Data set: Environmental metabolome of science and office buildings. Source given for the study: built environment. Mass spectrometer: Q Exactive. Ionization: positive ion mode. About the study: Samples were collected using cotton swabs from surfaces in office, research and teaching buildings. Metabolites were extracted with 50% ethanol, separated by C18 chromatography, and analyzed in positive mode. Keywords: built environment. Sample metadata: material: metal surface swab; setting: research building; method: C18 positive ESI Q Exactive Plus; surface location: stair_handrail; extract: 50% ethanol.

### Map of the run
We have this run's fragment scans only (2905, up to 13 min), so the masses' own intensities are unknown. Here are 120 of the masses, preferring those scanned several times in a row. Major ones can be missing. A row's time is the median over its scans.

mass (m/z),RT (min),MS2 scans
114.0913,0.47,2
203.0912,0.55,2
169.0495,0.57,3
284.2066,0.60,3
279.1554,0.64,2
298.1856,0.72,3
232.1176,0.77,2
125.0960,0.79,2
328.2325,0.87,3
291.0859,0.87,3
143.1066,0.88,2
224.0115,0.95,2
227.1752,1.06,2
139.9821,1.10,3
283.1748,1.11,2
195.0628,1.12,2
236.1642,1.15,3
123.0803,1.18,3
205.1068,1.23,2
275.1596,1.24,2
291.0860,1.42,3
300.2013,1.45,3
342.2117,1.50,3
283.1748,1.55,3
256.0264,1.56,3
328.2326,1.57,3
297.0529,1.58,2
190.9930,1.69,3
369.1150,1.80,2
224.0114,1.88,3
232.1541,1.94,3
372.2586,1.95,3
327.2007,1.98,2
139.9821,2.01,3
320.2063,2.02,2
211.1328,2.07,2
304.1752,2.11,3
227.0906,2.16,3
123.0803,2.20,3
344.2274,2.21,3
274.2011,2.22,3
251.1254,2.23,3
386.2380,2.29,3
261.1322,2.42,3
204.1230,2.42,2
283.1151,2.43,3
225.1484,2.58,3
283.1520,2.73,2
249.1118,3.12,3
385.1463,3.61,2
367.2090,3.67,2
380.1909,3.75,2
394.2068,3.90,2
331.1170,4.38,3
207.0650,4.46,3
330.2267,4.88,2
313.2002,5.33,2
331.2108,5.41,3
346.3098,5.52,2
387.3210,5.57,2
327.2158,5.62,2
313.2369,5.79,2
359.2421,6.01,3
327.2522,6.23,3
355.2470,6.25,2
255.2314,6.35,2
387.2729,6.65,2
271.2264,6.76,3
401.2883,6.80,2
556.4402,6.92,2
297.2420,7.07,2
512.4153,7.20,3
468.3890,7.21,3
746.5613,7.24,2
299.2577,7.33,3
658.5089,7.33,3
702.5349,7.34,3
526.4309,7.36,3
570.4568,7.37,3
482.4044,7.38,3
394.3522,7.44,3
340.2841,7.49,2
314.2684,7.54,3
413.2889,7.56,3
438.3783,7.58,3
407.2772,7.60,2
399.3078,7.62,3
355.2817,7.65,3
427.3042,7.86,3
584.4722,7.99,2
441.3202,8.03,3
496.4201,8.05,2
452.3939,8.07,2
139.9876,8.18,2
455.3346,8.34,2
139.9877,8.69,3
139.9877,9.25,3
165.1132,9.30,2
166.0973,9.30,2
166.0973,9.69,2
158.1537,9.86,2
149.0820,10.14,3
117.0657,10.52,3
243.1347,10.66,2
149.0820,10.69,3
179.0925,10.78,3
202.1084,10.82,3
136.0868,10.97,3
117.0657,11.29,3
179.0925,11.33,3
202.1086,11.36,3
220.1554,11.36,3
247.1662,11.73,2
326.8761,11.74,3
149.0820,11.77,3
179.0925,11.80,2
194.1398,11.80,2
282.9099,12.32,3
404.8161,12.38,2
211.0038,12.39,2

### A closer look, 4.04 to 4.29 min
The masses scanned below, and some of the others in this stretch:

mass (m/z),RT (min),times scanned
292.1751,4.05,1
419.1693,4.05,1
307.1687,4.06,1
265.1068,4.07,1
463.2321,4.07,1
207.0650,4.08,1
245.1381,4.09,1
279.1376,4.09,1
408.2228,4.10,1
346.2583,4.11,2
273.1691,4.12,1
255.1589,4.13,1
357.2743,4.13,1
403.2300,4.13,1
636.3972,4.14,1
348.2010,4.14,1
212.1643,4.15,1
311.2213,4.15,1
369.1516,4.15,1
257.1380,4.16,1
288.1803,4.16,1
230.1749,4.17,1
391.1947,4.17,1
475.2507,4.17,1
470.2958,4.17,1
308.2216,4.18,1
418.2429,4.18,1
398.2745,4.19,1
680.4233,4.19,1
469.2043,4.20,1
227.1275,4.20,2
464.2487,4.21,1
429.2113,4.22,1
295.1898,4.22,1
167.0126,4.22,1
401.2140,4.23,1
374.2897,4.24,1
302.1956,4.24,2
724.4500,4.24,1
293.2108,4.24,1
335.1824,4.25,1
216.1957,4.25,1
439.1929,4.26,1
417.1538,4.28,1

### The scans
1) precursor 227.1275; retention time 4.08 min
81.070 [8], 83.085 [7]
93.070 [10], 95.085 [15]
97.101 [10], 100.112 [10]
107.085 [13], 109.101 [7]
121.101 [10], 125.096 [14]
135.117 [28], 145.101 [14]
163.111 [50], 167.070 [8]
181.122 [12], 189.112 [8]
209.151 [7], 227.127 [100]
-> Likely formula C12H18O4 ([M+H]+, ion C12H19O4+). Estimated probability 0.88.
Peak formulas, by exact mass:
  227.127 = C12H19O4+ (precursor)
  189.112 = C9H17O4+
  181.122 = C11H17O2+
  167.070 = C9H11O3+
  163.111 = C11H15O+
  145.101 = C11H13+
  135.117 = C10H15+
  125.096 = C8H13O+
  121.101 = C9H13+
  109.101 = C8H13+
  107.085 = C8H11+
  97.101 = C7H13+
  95.085 = C7H11+
  93.070 = C7H9+
  83.085 = C6H11+
  81.070 = C6H9+

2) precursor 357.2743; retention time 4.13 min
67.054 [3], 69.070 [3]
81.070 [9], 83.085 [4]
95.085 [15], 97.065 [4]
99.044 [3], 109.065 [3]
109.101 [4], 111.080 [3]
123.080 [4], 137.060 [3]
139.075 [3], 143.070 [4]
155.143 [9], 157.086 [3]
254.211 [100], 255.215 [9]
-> Best ion formula, uncertain: C19H37N2O4+. Estimated probability 0.65.
Peak formulas, by exact mass:
  254.211 = C15H28NO2+
  155.143 = C10H19O+
  143.070 = C7H11O3+
  97.065 = C6H9O+
  95.085 = C7H11+
  83.085 = C6H11+
  81.070 = C6H9+
Chance of each structure for C19H36N2O4 [M+H]+:
  CCCCCCCC(=O)CCCC(=O)NCCC[N+](C)(C)CC(=O)[O-] (in silico) (0.11)
  other (0.89)

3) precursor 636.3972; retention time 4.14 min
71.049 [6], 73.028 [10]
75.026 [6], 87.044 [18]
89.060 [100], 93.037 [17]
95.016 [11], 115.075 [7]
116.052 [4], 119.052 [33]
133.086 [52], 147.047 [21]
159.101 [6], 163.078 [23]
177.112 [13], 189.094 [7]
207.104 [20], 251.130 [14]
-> Fragments with one fitting formula: 159.101 C8H15O3+, 133.086 C6H13O3+, 115.075 C6H11O2+, 89.060 C4H9O2+, 87.044 C4H7O2+, 73.028 C3H5O2+, 71.049 C4H7O+. Often a marker: 133.086 (polyethylene glycol unit), 89.060 (polyethylene glycol unit); isomers are possible.

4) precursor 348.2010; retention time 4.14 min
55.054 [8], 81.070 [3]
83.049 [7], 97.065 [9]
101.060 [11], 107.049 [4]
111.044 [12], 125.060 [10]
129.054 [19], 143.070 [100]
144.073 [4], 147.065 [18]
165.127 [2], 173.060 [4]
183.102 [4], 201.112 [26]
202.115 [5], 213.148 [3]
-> Likely formula C16H26O7 ([M+NH4]+, ion C16H30NO7+). Estimated probability 0.92.
Peak formulas, by exact mass:
  201.112 = C10H17O4+
  183.102 = C10H15O3+
  147.065 = C6H11O4+
  143.070 = C7H11O3+
  129.054 = C6H9O3+
  125.060 = C7H9O2+
  111.044 = C6H7O2+
  107.049 = C7H7O+
  101.060 = C5H9O2+
  97.065 = C6H9O+
  83.049 = C5H7O+
  55.054 = C4H7+

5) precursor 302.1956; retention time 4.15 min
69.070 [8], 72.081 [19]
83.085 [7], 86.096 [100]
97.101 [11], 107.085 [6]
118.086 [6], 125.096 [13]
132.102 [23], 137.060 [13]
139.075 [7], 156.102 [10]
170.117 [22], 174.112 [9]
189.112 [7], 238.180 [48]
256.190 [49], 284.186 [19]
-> Likely formula C15H27NO5 ([M+H]+, ion C15H28NO5+). Estimated probability 0.98.
Peak formulas, by exact mass:
  284.186 = C15H26NO4+
  256.190 = C14H26NO3+
  238.180 = C14H24NO2+
  189.112 = C9H17O4+
  174.112 = C8H16NO3+
  170.117 = C9H16NO2+
  156.102 = C8H14NO2+
  139.075 = C8H11O2+
  137.060 = C8H9O2+
  132.102 = C6H14NO2+
  125.096 = C8H13O+
  118.086 = C5H12NO2+
  107.085 = C8H11+
  97.101 = C7H13+
  86.096 = C5H12N+
  83.085 = C6H11+
  72.081 = C4H10N+
  69.070 = C5H9+
Chance of each structure for C15H27NO5 [M+H]+:
  9-[[(1S)-1-carboxy-3-methylbutyl]amino]-9-oxononanoic acid, CC(C)CC(NC(=O)CCCCCCCC(=O)O)C(=O)O (in silico) (0.12)
  CCC(C)C(NC(=O)CCCCCCCC(=O)O)C(=O)O (in silico) (0.03)
  other (0.85)

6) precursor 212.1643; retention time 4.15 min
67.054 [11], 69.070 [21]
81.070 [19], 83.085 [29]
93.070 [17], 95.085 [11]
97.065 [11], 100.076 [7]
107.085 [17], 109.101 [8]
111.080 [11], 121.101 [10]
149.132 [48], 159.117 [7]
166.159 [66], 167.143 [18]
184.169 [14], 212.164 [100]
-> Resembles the [M+H-H2O]+ spectrum of Dodecanedioic acid (O=C(O)CCCCCCCCCCC(=O)O, m/z 213.1485); the precursor differs by +HN -O. That gives C12H22NO2+. The scaffold is a hypothesis.
Peak formulas, by exact mass:
  212.164 = C12H22NO2+ (precursor)
  167.143 = C11H19O+
  166.159 = C11H20N+
  159.117 = C12H15+
  149.132 = C11H17+
  121.101 = C9H13+
  111.080 = C7H11O+
  109.101 = C8H13+
  107.085 = C8H11+
  97.065 = C6H9O+
  95.085 = C7H11+
  93.070 = C7H9+
  83.085 = C6H11+
  81.070 = C6H9+
  69.070 = C5H9+
  67.054 = C5H7+

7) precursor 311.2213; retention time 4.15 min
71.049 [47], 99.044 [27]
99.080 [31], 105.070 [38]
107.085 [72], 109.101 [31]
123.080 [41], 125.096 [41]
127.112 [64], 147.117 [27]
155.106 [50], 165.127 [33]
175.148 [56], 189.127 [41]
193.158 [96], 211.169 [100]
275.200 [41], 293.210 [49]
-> The ion is C18H31O4+. Estimated probability 1.00.
Peak formulas, by exact mass:
  293.210 = C18H29O3+
  275.200 = C18H27O2+
  211.169 = C13H23O2+
  193.158 = C13H21O+
  175.148 = C13H19+
  165.127 = C11H17O+
  155.106 = C9H15O2+
  147.117 = C11H15+
  127.112 = C8H15O+
  125.096 = C8H13O+
  123.080 = C8H11O+
  109.101 = C8H13+
  107.085 = C8H11+
  105.070 = C8H9+
  99.080 = C6H11O+
  99.044 = C5H7O2+
  71.049 = C4H7O+

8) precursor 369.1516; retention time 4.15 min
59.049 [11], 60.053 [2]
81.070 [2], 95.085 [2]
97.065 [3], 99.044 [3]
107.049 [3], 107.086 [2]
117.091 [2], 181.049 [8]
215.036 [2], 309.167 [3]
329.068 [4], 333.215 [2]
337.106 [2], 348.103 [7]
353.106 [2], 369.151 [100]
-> Likely formula C16H26O8 ([M+Na]+, ion C16H26NaO8+). This ion alone may not settle the call. Estimated probability 0.81.
Peak formulas, by exact mass:
  369.151 = C16H26NaO8+ (precursor)
  181.049 = C9H9O4+
  117.091 = C6H13O2+
  107.086 = C8H11+
  107.049 = C7H7O+
  99.044 = C5H7O2+
  97.065 = C6H9O+
  95.085 = C7H11+
  81.070 = C6H9+
  59.049 = C3H7O+

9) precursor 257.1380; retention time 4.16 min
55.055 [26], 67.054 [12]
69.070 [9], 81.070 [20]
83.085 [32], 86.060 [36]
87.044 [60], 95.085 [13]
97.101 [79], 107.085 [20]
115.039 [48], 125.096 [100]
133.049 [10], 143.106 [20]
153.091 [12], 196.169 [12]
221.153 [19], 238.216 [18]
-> The ion is C13H21O5+. Estimated probability 0.99.
Peak formulas, by exact mass:
  153.091 = C9H13O2+
  143.106 = C8H15O2+
  133.049 = C5H9O4+
  125.096 = C8H13O+
  115.039 = C5H7O3+
  107.085 = C8H11+
  97.101 = C7H13+
  95.085 = C7H11+
  87.044 = C4H7O2+
  83.085 = C6H11+
  81.070 = C6H9+
  69.070 = C5H9+
  67.054 = C5H7+
  55.055 = C4H7+

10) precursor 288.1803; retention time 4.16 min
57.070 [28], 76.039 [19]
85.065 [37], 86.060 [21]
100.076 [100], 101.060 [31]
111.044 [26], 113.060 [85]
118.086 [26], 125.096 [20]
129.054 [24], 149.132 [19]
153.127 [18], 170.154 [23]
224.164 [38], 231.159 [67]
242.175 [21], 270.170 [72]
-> Likely formula C14H25NO5 ([M+H]+, ion C14H26NO5+). Estimated probability 0.99. Likely class: Carboxylic acids and derivatives.
Peak formulas, by exact mass:
  270.170 = C14H24NO4+
  242.175 = C13H24NO3+
  231.159 = C12H23O4+
  224.164 = C13H22NO2+
  170.154 = C10H20NO+
  153.127 = C10H17O+
  149.132 = C11H17+
  129.054 = C6H9O3+
  125.096 = C8H13O+
  118.086 = C5H12NO2+
  113.060 = C6H9O2+
  111.044 = C6H7O2+
  101.060 = C5H9O2+
  100.076 = C5H10NO+
  86.060 = C4H8NO+
  85.065 = C5H9O+
  76.039 = C2H6NO2+
  57.070 = C4H9+
Chance of each structure for C14H25NO5 [M+H]+:
  O=C(O)CCCCCCCCCCC(=O)NCC(=O)O (in silico) (0.18)
  other (0.82)

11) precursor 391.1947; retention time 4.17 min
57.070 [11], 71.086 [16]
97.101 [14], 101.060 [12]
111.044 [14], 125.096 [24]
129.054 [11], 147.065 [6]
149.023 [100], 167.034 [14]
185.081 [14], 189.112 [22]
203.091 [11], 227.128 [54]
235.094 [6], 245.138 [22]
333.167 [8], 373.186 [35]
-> Losses from the precursor: C6H10O4 to 245.138. Fragments with one fitting formula: 147.065 C6H11O4+, 129.054 C6H9O3+, 125.096 C8H13O+, 111.044 C6H7O2+, 101.060 C5H9O2+, 97.101 C7H13+, 71.086 C5H11+, 57.070 C4H9+.

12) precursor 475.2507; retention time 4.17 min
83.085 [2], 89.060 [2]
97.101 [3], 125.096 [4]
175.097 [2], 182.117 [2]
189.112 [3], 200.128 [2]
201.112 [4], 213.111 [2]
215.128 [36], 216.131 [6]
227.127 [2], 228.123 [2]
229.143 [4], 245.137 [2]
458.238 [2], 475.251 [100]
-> Likely formula C21H40O10 ([M+Na]+, ion C21H40NaO10+). This ion alone may not settle the call. Estimated probability 0.84.
Peak formulas, by exact mass:
  475.251 = C21H40NaO10+ (precursor)
  245.137 = C12H21O5+
  229.143 = C12H21O4+
  227.127 = C12H19O4+
  215.128 = C11H19O4+
  213.111 = C11H17O4+
  201.112 = C10H17O4+
  189.112 = C9H17O4+
  175.097 = C8H15O4+
  125.096 = C8H13O+
  97.101 = C7H13+
  89.060 = C4H9O2+
  83.085 = C6H11+

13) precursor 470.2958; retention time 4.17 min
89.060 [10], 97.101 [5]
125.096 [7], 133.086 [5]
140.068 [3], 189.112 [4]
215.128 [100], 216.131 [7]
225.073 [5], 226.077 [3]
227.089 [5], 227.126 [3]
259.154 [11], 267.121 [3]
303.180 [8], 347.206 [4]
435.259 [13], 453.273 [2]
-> Comes out with scan 12, and the two masses fit one molecule, C21H40O10, as [M+Na]+ there and [M+NH4]+ here. So this ion is probably C21H44NO10+.
Peak formulas, by exact mass:
  435.259 = C21H39O9+
  215.128 = C11H19O4+
  189.112 = C9H17O4+
  133.086 = C6H13O3+
  125.096 = C8H13O+
  97.101 = C7H13+
  89.060 = C4H9O2+
Chance of each structure for C21H40O10 [M+NH4]+:
  O=C(O)CCCCCCCC(=O)OCCOCCOCCOCCOCCOCCO (in silico) (0.19)
  other (0.81)

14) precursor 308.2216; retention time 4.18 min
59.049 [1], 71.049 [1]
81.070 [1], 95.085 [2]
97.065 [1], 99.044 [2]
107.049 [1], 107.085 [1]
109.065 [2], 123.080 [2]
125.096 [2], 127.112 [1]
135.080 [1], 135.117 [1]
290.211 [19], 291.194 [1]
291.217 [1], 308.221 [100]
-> The ion is C18H30NO3+. Estimated probability 1.00.
Peak formulas, by exact mass:
  308.221 = C18H30NO3+ (precursor)
  290.211 = C18H28NO2+
  135.117 = C10H15+
  135.080 = C9H11O+
  127.112 = C8H15O+
  125.096 = C8H13O+
  123.080 = C8H11O+
  109.065 = C7H9O+
  107.085 = C8H11+
  107.049 = C7H7O+
  99.044 = C5H7O2+
  97.065 = C6H9O+
  95.085 = C7H11+
  81.070 = C6H9+
  71.049 = C4H7O+
  59.049 = C3H7O+

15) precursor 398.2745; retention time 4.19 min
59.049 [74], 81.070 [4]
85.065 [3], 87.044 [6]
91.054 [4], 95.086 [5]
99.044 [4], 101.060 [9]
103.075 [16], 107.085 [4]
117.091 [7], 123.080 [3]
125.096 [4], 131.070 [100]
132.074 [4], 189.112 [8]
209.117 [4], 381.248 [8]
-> Likely formula C18H36O8 ([M+NH4]+, ion C18H40NO8+). Estimated probability 0.95. Likely class: Organooxygen compounds.
Peak formulas, by exact mass:
  381.248 = C18H37O8+
  189.112 = C9H17O4+
  131.070 = C6H11O3+
  125.096 = C8H13O+
  117.091 = C6H13O2+
  103.075 = C5H11O2+
  101.060 = C5H9O2+
  95.086 = C7H11+
  87.044 = C4H7O2+
  59.049 = C3H7O+
Chance of each structure for C18H36O8 [M+NH4]+:
  CC(O)COC(C)COC(C)COC(C)COC(C)COC(C)C(=O)O (in silico) (0.20)
  CC(O)COC(C)COC(C)COC(C)C(=O)OC(C)COC(C)CO (0.03)
  other (0.77)

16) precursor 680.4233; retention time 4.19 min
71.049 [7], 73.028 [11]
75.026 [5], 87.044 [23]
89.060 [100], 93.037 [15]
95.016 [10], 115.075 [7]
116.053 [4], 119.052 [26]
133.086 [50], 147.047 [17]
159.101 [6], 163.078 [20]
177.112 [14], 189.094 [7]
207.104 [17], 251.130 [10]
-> Fragments with one fitting formula: 159.101 C8H15O3+, 133.086 C6H13O3+, 115.075 C6H11O2+, 89.060 C4H9O2+, 87.044 C4H7O2+, 73.028 C3H5O2+, 71.049 C4H7O+. Often a marker: 133.086 (polyethylene glycol unit), 89.060 (polyethylene glycol unit); isomers are possible.

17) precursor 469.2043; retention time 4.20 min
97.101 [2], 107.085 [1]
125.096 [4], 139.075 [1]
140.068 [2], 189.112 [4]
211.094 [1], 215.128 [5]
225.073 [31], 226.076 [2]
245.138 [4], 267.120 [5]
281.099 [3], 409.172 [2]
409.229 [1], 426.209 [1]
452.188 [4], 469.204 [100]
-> Likely formula C21H34O10 ([M+Na]+, ion C21H34NaO10+). Estimated probability 0.91.
Peak formulas, by exact mass:
  469.204 = C21H34NaO10+ (precursor)
  281.099 = C12H18NaO6+
  267.120 = C12H20NaO5+
  245.138 = C12H21O5+
  225.073 = C9H14NaO5+
  215.128 = C11H19O4+
  189.112 = C9H17O4+
  125.096 = C8H13O+
  107.085 = C8H11+
  97.101 = C7H13+

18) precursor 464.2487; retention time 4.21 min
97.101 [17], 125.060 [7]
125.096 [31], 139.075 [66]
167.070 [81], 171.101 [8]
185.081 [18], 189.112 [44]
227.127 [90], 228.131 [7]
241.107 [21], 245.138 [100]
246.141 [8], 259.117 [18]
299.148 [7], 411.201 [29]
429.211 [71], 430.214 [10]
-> Comes out with scan 17, and together they fit one molecule, C21H34O10, as [M+Na]+ there and [M+NH4]+ here. The ion is then C21H38NO10+.
Peak formulas, by exact mass:
  429.211 = C21H33O9+
  411.201 = C21H31O8+
  299.148 = C15H23O6+
  259.117 = C12H19O6+
  245.138 = C12H21O5+
  241.107 = C12H17O5+
  227.127 = C12H19O4+
  189.112 = C9H17O4+
  185.081 = C9H13O4+
  171.101 = C9H15O3+
  167.070 = C9H11O3+
  139.075 = C8H11O2+
  125.096 = C8H13O+
  125.060 = C7H9O2+
  97.101 = C7H13+

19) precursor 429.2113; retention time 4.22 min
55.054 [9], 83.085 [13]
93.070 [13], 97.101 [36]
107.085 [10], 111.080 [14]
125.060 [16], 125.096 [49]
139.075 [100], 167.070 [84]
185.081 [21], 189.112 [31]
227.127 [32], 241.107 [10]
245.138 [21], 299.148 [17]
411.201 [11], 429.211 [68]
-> The ion is C21H33O9+. Estimated probability 0.95.
Peak formulas, by exact mass:
  429.211 = C21H33O9+ (precursor)
  411.201 = C21H31O8+
  299.148 = C15H23O6+
  245.138 = C12H21O5+
  241.107 = C12H17O5+
  227.127 = C12H19O4+
  189.112 = C9H17O4+
  185.081 = C9H13O4+
  167.070 = C9H11O3+
  139.075 = C8H11O2+
  125.096 = C8H13O+
  125.060 = C7H9O2+
  111.080 = C7H11O+
  107.085 = C8H11+
  97.101 = C7H13+
  93.070 = C7H9+
  83.085 = C6H11+
  55.054 = C4H7+

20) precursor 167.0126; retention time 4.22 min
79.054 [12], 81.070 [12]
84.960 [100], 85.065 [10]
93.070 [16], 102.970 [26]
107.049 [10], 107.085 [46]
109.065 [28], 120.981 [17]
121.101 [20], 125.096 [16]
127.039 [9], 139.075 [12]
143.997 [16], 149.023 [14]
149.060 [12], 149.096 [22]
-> Reads as calcium adduct ion (CaC5H7N2O2+). Estimated probability 0.54.

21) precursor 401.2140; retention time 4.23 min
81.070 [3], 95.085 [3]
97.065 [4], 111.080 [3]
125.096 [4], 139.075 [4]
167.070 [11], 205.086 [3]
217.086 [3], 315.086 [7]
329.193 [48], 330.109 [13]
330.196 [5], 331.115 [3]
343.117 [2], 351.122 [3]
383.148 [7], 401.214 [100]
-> Best ion formula, uncertain: C16H29N6O6+. This spectrum alone may not be enough to confirm it. Estimated probability 0.65.
Peak formulas, by exact mass:
  401.214 = C16H29N6O6+ (precursor)
  329.193 = C13H25N6O4+
  205.086 = C12H13O3+
  167.070 = C9H11O3+
  139.075 = C8H11O2+
  125.096 = C8H13O+
  111.080 = C7H11O+
  97.065 = C6H9O+
  95.085 = C7H11+
  81.070 = C6H9+

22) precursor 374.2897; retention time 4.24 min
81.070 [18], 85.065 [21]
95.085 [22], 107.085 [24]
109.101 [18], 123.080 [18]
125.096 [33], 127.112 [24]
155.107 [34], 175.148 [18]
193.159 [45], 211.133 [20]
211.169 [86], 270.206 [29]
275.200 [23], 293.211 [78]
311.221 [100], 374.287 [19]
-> The ion is C20H40NO5+. Estimated probability 0.93.
Peak formulas, by exact mass:
  374.287 = C20H40NO5+ (precursor)
  311.221 = C18H31O4+
  293.211 = C18H29O3+
  275.200 = C18H27O2+
  270.206 = C15H28NO3+
  211.169 = C13H23O2+
  193.159 = C13H21O+
  175.148 = C13H19+
  155.107 = C9H15O2+
  127.112 = C8H15O+
  125.096 = C8H13O+
  123.080 = C8H11O+
  109.101 = C8H13+
  107.085 = C8H11+
  95.085 = C7H11+
  85.065 = C5H9O+
  81.070 = C6H9+

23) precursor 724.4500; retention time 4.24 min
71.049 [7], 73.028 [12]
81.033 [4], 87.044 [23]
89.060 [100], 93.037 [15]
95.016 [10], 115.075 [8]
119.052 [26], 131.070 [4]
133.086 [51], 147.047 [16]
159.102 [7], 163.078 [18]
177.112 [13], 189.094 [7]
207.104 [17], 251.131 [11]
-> Fragments with one fitting formula: 159.102 C8H15O3+, 133.086 C6H13O3+, 115.075 C6H11O2+, 89.060 C4H9O2+, 87.044 C4H7O2+, 73.028 C3H5O2+, 71.049 C4H7O+. Often a marker: 133.086 (polyethylene glycol unit), 89.060 (polyethylene glycol unit); isomers are possible.

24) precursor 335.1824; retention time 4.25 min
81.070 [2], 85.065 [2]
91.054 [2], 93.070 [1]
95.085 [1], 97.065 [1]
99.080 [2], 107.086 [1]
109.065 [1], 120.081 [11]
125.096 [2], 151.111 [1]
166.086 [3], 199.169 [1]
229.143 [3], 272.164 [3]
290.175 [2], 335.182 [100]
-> Fragments with one fitting formula: 151.111 C10H15O+, 125.096 C8H13O+, 120.081 C8H10N+, 109.065 C7H9O+, 107.086 C8H11+, 99.080 C6H11O+, 97.065 C6H9O+, 95.085 C7H11+, 93.070 C7H9+, 91.054 C7H7+, 85.065 C5H9O+, 81.070 C6H9+. Often a marker: 120.081 (phenylalanine immonium), 91.054 (benzyl or tropylium); isomers are possible.

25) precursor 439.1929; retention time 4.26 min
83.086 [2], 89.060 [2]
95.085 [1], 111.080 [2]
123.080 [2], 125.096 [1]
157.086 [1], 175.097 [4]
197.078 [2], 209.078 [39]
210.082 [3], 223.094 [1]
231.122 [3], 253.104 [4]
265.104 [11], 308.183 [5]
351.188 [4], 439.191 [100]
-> Likely formula C20H32O9 ([M+Na]+, ion C20H32NaO9+). Estimated probability 0.91.
Peak formulas, by exact mass:
  439.191 = C20H32NaO9+ (precursor)
  265.104 = C12H18NaO5+
  253.104 = C11H18NaO5+
  231.122 = C11H19O5+
  209.078 = C9H14NaO4+
  197.078 = C8H14NaO4+
  175.097 = C8H15O4+
  123.080 = C8H11O+
  111.080 = C7H11O+
  89.060 = C4H9O2+
  83.086 = C6H11+

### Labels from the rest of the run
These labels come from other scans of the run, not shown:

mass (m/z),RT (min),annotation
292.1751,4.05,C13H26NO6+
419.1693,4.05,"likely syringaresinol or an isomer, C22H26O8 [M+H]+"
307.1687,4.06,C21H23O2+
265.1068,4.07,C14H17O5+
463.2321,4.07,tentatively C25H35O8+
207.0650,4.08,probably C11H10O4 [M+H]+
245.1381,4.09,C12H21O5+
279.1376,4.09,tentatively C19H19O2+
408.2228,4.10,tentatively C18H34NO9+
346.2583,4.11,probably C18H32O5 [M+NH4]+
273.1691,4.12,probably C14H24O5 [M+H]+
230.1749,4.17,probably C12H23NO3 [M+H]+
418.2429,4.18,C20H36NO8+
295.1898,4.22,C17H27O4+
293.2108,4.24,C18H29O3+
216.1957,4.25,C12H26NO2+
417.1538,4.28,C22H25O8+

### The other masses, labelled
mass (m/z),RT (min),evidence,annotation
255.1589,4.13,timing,probably [M+H-H2O]+ of the molecule that gives 273.1691 (C14H24O5)
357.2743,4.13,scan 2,tentatively C19H37N2O4+
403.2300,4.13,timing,probably [M+Na]+ of the molecule that gives 398.2745 (C18H36O8)
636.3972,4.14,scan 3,not assigned
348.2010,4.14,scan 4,probably C16H26O7 [M+NH4]+
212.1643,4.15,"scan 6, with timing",probably [M+H-H2O]+ of the molecule that gives 230.1749 (C12H23NO3)
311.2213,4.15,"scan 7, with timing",probably [M+H-H2O]+ of the molecule that gives 346.2583 (C18H32O5)
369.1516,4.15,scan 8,probably C16H26O8 [M+Na]+
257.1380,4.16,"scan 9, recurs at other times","C13H21O5+ (perhaps background, or a peak's tail)"
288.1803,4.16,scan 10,probably C14H25NO5 [M+H]+
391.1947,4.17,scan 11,not assigned
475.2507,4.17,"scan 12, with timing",probably [M+Na]+ of the molecule that gives 470.2958 (C21H40O10)
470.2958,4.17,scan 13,probably C21H40O10 [M+NH4]+
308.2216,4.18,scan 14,C18H30NO3+
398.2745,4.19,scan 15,probably C18H36O8 [M+NH4]+
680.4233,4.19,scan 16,not assigned
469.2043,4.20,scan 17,probably C21H34O10 [M+Na]+
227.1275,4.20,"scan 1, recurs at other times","probably C12H18O4 [M+H]+ (perhaps background, or a peak's tail)"
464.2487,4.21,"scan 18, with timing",probably [M+NH4]+ of the molecule that gives 469.2043 (C21H34O10)
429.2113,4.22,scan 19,C21H33O9+
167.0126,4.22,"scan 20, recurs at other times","probably a calcium adduct ion (perhaps background, or a peak's tail)"
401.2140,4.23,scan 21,tentatively C16H29N6O6+
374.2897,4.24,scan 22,C20H40NO5+
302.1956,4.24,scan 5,probably C15H27NO5 [M+H]+
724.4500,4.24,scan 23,not assigned
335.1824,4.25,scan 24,not assigned
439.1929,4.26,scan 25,probably C20H32O9 [M+Na]+

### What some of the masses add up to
- At 4.11 min, 2 masses probably come from one molecule, C18H32O5: 346.2583 [M+NH4]+ and 311.2213 [M+H-H2O]+.
- At 4.12 min, 2 masses probably come from one molecule, C14H24O5: 273.1691 [M+H]+ and 255.1589 [M+H-H2O]+.
- At 4.17 min, 2 masses probably come from one molecule, C12H23NO3: 230.1749 [M+H]+ and 212.1643 [M+H-H2O]+.
- At 4.17 min, 2 masses probably come from one molecule, C21H40O10: 470.2958 [M+NH4]+ and 475.2507 [M+Na]+.
- At 4.19 min, 2 masses probably come from one molecule, C18H36O8: 398.2745 [M+NH4]+ and 403.2300 [M+Na]+.
- At 4.20 min, 2 masses probably come from one molecule, C21H34O10: 469.2043 [M+Na]+ and 464.2487 [M+NH4]+.